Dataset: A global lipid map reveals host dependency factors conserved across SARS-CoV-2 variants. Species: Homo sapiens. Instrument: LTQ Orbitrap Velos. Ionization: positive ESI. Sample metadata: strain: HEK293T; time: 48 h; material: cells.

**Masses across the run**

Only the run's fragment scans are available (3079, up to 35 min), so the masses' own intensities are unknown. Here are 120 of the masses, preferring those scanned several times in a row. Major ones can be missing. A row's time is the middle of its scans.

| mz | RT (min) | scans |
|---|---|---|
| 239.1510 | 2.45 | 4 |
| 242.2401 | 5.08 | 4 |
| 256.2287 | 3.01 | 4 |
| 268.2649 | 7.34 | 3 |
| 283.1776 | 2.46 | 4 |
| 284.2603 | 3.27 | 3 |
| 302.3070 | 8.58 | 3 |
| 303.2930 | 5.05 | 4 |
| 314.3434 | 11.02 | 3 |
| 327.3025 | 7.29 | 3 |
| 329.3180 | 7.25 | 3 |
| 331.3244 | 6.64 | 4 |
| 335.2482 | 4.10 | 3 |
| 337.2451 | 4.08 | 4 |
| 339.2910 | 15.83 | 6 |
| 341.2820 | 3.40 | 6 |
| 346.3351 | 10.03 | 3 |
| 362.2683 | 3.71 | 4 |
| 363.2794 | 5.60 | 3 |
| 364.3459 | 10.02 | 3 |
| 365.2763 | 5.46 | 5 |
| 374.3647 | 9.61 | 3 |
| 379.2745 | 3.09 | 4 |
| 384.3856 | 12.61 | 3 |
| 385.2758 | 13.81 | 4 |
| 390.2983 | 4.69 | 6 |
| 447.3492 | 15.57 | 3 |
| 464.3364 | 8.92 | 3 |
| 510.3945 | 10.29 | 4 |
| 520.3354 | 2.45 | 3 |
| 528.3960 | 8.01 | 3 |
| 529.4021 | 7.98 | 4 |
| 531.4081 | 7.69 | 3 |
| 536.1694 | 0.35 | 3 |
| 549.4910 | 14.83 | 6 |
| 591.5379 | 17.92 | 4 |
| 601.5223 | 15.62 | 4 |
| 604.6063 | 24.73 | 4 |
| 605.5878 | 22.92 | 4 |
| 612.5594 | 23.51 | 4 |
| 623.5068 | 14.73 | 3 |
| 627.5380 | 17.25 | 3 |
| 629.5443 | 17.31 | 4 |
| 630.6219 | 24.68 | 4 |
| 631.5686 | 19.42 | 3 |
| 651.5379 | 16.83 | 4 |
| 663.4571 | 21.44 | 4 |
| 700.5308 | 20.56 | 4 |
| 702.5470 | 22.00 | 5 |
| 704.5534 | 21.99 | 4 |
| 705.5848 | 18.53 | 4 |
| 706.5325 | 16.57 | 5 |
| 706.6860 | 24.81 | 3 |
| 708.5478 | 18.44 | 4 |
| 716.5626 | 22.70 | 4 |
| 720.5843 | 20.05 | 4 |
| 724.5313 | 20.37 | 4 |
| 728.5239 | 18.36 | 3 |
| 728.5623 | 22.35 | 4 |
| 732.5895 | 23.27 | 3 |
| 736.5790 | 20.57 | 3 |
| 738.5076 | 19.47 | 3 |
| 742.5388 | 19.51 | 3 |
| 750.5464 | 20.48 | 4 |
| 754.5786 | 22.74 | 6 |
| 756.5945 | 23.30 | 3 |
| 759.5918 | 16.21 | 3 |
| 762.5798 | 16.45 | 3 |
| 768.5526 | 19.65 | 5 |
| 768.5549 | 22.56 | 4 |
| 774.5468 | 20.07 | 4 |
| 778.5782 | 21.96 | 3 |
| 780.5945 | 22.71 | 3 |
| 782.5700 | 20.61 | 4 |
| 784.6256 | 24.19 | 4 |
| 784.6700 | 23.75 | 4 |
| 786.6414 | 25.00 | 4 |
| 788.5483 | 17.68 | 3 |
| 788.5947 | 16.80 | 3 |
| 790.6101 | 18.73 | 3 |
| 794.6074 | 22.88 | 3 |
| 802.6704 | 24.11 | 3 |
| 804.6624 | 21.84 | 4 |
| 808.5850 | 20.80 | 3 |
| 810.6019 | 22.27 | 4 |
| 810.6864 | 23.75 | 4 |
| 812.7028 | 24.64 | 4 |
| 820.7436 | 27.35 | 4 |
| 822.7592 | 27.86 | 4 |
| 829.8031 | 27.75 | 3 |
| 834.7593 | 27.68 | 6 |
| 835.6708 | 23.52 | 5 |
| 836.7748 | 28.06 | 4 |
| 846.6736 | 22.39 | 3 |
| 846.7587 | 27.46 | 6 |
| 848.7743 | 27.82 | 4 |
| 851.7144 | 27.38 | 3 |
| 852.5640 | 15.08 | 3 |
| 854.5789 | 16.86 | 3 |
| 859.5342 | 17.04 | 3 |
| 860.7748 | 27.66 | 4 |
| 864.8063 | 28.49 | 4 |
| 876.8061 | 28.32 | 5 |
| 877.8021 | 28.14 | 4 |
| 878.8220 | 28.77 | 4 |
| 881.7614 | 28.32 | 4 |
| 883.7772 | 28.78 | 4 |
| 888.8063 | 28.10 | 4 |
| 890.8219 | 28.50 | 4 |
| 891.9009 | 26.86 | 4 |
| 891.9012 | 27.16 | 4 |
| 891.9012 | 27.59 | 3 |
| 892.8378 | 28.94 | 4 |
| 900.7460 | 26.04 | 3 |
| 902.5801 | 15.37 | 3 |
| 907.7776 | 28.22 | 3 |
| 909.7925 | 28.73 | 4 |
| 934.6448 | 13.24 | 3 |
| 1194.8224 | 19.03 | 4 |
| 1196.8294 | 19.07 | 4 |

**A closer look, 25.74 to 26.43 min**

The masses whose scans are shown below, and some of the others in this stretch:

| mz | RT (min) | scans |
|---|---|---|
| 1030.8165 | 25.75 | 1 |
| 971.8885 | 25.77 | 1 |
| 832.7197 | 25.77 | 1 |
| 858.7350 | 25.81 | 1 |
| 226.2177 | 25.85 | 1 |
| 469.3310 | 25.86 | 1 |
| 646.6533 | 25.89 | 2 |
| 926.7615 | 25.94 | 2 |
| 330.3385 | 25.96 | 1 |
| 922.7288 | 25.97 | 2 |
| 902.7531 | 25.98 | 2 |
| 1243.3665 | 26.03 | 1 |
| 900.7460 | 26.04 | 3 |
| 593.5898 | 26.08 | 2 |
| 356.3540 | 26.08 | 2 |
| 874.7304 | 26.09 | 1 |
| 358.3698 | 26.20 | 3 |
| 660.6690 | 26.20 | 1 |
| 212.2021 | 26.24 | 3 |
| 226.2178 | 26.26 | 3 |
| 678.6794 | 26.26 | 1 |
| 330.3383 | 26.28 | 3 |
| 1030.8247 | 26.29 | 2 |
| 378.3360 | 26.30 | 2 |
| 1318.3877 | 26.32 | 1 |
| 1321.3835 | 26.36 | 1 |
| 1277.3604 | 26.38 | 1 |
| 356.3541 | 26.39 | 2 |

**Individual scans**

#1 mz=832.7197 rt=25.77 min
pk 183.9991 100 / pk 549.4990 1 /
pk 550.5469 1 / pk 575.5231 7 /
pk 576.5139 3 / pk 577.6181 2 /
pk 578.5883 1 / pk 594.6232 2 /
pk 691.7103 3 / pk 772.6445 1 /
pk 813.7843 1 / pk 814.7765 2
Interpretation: Ion formula probably C48H99NO7P+. This scan alone may not settle the call.

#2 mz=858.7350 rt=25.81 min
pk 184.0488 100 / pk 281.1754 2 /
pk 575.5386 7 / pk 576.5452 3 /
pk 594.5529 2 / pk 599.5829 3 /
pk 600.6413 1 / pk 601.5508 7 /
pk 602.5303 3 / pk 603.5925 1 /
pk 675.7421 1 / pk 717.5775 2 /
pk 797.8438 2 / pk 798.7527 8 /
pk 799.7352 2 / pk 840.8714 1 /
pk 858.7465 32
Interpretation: Ion formula probably C50H101NO7P+. This scan alone may not settle the call.

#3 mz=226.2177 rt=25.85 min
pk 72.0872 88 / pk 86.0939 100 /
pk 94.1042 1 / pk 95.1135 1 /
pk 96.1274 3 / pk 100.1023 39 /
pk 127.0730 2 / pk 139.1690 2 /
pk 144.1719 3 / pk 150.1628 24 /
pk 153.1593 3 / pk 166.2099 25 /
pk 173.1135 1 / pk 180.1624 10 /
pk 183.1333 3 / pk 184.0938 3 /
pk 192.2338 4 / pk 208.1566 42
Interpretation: Ion formula probably C14H28NO+. This scan alone may not settle the call. Some main peaks are unassigned, so the spectrum may be mixed.

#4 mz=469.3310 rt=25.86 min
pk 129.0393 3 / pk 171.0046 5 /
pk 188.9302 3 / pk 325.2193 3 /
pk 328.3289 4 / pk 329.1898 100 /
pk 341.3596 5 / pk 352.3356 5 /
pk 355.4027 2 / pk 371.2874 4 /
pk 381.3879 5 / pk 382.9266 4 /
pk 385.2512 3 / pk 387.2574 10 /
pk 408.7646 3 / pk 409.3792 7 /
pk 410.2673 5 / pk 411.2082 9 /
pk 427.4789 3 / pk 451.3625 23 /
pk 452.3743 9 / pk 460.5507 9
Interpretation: Ion formula probably C26H41N6O2+. This scan alone may not settle the call. Some main peaks are unassigned, so the spectrum may be mixed.

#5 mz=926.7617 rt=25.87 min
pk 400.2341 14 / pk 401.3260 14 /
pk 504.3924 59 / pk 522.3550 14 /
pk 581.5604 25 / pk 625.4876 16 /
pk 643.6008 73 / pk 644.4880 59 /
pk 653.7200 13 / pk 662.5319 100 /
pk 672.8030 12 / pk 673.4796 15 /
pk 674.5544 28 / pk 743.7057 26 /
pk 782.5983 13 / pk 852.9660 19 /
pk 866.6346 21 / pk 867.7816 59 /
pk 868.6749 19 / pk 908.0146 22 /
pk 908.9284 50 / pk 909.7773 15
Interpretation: Ion formula probably C54H105NO8P+. Another ion of the same compound would help confirm this.

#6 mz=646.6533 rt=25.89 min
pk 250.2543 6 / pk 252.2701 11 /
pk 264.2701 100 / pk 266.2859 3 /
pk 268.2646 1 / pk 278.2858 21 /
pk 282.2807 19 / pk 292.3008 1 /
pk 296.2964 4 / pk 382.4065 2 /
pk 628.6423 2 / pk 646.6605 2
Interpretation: Assigned product ions: 282.2807 C18H36NO+, 278.2858 C19H36N+, 264.2701 C18H34N+, 252.2701 C17H34N+. Cer 18:1;O2/25:0, C43H85NO3, [M+H-H2O]+; ceramide by its class-specific fragments. Double-bond positions are not determined.

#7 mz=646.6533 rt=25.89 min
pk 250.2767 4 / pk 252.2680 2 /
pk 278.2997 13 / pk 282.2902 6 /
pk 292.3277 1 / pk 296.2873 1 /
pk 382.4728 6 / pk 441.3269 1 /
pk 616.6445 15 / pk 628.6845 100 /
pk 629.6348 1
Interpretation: Composition C43H84NO2+; not identified further. This scan alone may not settle the call. Some main peaks are unassigned, so the spectrum may be mixed.

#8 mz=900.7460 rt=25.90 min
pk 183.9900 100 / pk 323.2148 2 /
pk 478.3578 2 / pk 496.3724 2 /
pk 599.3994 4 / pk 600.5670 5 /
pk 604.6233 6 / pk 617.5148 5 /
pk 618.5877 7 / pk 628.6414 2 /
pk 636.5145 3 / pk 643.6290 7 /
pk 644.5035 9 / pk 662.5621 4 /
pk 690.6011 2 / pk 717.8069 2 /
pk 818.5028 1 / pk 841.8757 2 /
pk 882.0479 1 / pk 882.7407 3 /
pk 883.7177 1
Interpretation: Ion formula probably C52H103NO8P+. This scan alone may not settle the call. Some main peaks are unassigned, so the spectrum may be mixed.

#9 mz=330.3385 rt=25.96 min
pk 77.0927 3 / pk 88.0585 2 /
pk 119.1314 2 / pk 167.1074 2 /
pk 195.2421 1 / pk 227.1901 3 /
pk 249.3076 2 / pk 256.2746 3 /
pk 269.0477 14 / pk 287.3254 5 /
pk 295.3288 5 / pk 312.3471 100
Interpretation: Ion formula probably C20H44NO2+. Some main peaks are unassigned, so the spectrum may be mixed.

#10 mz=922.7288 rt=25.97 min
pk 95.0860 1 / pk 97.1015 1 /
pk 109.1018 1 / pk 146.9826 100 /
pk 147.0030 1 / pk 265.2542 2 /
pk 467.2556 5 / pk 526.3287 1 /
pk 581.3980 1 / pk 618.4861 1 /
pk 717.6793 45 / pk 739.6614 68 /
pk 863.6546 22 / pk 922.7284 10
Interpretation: Likely the lipid PC 44:1 (C52H102NO8P, [M+Na]+). Another ion of the same compound would help confirm this. (p = 0.76)

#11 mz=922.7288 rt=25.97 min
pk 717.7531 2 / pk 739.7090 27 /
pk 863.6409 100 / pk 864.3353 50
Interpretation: Ion formula probably C52H102NNaO8P+. Another ion of the same compound would help confirm this.

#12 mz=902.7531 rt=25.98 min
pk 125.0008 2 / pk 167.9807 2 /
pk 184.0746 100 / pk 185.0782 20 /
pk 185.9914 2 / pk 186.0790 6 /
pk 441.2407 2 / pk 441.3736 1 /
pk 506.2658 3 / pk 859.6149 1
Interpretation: Tentatively the lipid PC 44:1 (C52H102NO8P, [M+H]+). The selected precursor is its M+2 isotope peak. (p = 0.66)

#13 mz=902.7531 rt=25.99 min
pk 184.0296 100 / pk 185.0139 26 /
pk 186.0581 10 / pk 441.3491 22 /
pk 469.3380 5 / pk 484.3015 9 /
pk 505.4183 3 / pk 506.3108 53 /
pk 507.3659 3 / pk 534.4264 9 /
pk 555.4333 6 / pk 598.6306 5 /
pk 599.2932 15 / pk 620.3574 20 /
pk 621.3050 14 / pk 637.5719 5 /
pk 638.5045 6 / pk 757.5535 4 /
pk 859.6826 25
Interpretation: Ion formula probably C52H103NO8P+. The selected precursor is its M+2 isotope peak.

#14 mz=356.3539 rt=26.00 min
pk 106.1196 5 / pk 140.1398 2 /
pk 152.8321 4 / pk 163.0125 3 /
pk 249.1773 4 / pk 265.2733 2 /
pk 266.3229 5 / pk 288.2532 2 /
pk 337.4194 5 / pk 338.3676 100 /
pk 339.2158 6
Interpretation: Composition C22H46NO2+; not identified further. This scan alone may not settle the call. Some main peaks are unassigned, so the spectrum may be mixed.

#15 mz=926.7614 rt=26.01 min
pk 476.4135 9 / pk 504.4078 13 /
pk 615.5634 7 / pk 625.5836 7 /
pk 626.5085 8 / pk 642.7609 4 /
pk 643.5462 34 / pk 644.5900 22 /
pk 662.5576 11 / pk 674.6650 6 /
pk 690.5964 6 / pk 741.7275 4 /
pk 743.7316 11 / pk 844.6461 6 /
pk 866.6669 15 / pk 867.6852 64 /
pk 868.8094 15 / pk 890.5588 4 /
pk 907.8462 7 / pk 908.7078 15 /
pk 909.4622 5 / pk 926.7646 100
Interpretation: Ion formula probably C54H105NO8P+. Another ion of the same compound would help confirm this.

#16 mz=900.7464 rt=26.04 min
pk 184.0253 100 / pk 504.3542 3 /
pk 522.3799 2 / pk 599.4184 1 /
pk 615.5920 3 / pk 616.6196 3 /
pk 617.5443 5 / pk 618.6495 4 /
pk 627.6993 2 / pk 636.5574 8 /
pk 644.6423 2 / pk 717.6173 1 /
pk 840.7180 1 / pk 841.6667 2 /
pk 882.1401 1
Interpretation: Comes out with scan 10, and together they fit one molecule, C52H102NO8P, as [M+Na]+ there and [M+H]+ here. Lipid PC 44:1 (C52H102NO8P, [M+H]+); chains and positions are not fixed. This scan alone may not settle the call. (p = 0.91)

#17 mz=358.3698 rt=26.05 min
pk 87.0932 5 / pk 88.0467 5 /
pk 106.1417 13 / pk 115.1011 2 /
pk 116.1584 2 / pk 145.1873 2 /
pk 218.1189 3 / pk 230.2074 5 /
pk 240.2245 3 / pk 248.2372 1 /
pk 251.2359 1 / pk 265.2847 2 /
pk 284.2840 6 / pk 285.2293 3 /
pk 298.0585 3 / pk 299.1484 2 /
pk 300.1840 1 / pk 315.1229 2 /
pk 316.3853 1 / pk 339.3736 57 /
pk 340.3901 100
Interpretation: Ion formula probably C22H48NO2+.

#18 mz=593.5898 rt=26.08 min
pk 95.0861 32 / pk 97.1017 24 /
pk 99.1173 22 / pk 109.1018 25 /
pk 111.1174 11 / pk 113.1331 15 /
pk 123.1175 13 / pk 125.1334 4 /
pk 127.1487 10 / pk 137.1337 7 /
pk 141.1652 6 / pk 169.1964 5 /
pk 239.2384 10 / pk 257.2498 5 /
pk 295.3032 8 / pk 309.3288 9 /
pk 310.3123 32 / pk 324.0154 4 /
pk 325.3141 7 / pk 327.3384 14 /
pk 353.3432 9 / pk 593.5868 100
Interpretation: Ion formula probably C39H77O3+. Another ion of the same compound would help confirm this. (p = 0.63)

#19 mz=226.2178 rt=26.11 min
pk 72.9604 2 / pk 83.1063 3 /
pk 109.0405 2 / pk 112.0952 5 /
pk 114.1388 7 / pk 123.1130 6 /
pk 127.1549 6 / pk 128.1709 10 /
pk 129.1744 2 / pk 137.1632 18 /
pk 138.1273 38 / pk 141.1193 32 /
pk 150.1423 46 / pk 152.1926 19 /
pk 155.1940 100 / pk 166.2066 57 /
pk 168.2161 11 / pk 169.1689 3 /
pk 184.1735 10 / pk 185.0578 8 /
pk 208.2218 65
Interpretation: Ion formula probably C14H28NO+. This scan alone may not settle the call. Some main peaks are unassigned, so the spectrum may be mixed.

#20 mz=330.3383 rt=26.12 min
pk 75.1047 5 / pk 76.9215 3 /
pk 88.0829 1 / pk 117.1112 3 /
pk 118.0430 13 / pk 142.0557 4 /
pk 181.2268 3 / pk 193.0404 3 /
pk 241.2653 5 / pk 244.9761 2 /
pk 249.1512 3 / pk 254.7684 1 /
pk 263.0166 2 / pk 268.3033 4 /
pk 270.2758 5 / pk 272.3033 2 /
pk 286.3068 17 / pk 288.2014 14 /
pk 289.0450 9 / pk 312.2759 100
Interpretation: Ion formula probably C20H44NO2+. Some main peaks are unassigned, so the spectrum may be mixed.

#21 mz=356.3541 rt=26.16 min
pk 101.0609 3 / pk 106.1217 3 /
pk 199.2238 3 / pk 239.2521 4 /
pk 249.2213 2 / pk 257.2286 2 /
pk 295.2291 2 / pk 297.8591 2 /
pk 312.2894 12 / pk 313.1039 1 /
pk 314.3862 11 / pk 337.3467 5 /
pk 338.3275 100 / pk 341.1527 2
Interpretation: Composition C22H46NO2+; not identified further. Some main peaks are unassigned, so the spectrum may be mixed.

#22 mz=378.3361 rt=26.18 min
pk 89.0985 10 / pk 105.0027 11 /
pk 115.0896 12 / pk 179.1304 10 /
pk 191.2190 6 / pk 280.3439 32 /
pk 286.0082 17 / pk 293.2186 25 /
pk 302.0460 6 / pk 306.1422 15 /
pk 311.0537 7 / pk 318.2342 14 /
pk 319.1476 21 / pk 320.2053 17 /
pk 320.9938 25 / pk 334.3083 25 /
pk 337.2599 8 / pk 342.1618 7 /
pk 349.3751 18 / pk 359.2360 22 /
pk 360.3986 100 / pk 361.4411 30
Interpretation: Composition C22H45NNaO2+; not identified further. Another ion of the same compound would help confirm this. Some main peaks are unassigned, so the spectrum may be mixed.

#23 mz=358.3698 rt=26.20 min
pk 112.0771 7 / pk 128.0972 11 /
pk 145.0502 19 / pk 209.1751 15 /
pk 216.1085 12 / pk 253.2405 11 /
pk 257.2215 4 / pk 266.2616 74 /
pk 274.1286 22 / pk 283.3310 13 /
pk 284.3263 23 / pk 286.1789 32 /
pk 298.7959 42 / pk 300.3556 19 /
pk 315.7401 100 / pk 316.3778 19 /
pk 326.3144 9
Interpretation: Ion formula probably C22H48NO2+.

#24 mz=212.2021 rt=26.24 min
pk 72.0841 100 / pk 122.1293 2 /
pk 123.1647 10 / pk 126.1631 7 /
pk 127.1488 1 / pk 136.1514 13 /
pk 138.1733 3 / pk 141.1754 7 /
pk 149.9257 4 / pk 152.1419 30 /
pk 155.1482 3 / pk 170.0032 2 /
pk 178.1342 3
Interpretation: Composition C13H26NO+; not identified further. This scan alone may not settle the call. Some main peaks are unassigned, so the spectrum may be mixed.

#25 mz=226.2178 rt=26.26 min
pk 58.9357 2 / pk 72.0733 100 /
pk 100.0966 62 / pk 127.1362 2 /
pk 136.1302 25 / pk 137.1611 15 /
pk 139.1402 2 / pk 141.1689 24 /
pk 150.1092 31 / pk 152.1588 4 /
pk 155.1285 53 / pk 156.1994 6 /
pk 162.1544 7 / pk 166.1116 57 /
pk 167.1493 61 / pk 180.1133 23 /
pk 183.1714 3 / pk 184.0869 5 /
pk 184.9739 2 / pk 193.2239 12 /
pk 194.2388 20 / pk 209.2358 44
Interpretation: Ion formula probably C14H28NO+. This scan alone may not settle the call. Some main peaks are unassigned, so the spectrum may be mixed.

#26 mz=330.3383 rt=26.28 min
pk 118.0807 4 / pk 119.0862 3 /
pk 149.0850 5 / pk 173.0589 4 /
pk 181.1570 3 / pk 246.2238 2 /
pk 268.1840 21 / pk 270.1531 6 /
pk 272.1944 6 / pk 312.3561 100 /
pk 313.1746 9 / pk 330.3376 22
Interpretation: Ion formula probably C20H44NO2+. Some main peaks are unassigned, so the spectrum may be mixed.

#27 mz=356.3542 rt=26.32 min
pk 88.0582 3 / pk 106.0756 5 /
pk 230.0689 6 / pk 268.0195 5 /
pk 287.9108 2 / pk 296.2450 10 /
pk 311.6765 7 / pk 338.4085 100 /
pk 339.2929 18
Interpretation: Composition C22H46NO2+; not identified further. Some main peaks are unassigned, so the spectrum may be mixed.

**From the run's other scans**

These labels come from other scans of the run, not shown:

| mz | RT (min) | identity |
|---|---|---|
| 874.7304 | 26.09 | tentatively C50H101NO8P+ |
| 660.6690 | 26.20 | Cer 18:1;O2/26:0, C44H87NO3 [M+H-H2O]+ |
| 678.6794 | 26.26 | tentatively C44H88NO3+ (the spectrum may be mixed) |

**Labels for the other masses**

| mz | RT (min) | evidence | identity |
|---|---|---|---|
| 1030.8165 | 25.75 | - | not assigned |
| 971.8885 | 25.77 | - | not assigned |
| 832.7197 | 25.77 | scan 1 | tentatively C48H99NO7P+ |
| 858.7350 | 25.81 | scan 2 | tentatively C50H101NO7P+ |
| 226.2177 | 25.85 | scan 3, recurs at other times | tentatively C14H28NO+ (the spectrum may be mixed) (perhaps background, or a peak's tail) |
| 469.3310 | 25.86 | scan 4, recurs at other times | tentatively C26H41N6O2+ (the spectrum may be mixed) (perhaps background, or a peak's tail) |
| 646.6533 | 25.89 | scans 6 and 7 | Cer 18:1;O2/25:0, C43H85NO3 [M+H-H2O]+ |
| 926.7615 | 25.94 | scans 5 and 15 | tentatively C54H105NO8P+ |
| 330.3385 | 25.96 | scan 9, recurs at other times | tentatively C20H44NO2+ (the spectrum may be mixed) (perhaps background, or a peak's tail) |
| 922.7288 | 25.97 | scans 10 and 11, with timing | probably [M+Na]+ of the molecule that gives 900.7460 (likely PC 44:1) |
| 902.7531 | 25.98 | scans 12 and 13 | perhaps an isotope peak of C52H103NO8P+ |
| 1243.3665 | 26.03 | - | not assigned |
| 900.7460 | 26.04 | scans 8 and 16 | likely PC 44:1, C52H102NO8P [M+H]+ |
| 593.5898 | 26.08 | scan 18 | tentatively C39H77O3+ |
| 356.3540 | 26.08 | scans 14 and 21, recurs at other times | probably C22H46NO2+ (the spectrum may be mixed) (perhaps background, or a peak's tail) |
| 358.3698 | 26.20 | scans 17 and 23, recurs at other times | tentatively C22H48NO2+ (perhaps background, or a peak's tail) |
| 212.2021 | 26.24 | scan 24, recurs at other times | probably C13H26NO+ (the spectrum may be mixed) (perhaps background, or a peak's tail) |
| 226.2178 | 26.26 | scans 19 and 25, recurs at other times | tentatively C14H28NO+ (the spectrum may be mixed) (perhaps background, or a peak's tail) |
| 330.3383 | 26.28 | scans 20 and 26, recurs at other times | tentatively C20H44NO2+ (the spectrum may be mixed) (perhaps background, or a peak's tail) |
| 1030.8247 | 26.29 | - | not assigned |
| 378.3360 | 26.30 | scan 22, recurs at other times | probably C22H45NNaO2+ (the spectrum may be mixed) (perhaps background, or a peak's tail) |
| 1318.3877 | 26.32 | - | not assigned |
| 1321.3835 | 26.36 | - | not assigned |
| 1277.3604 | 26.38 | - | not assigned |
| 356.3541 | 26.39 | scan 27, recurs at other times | probably C22H46NO2+ (the spectrum may be mixed) (perhaps background, or a peak's tail) |

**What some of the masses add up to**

- At 26.04 min, 2 masses probably come from one molecule, likely PC 44:1 (C52H102NO8P): 900.7460 [M+H]+ and 922.7288 [M+Na]+.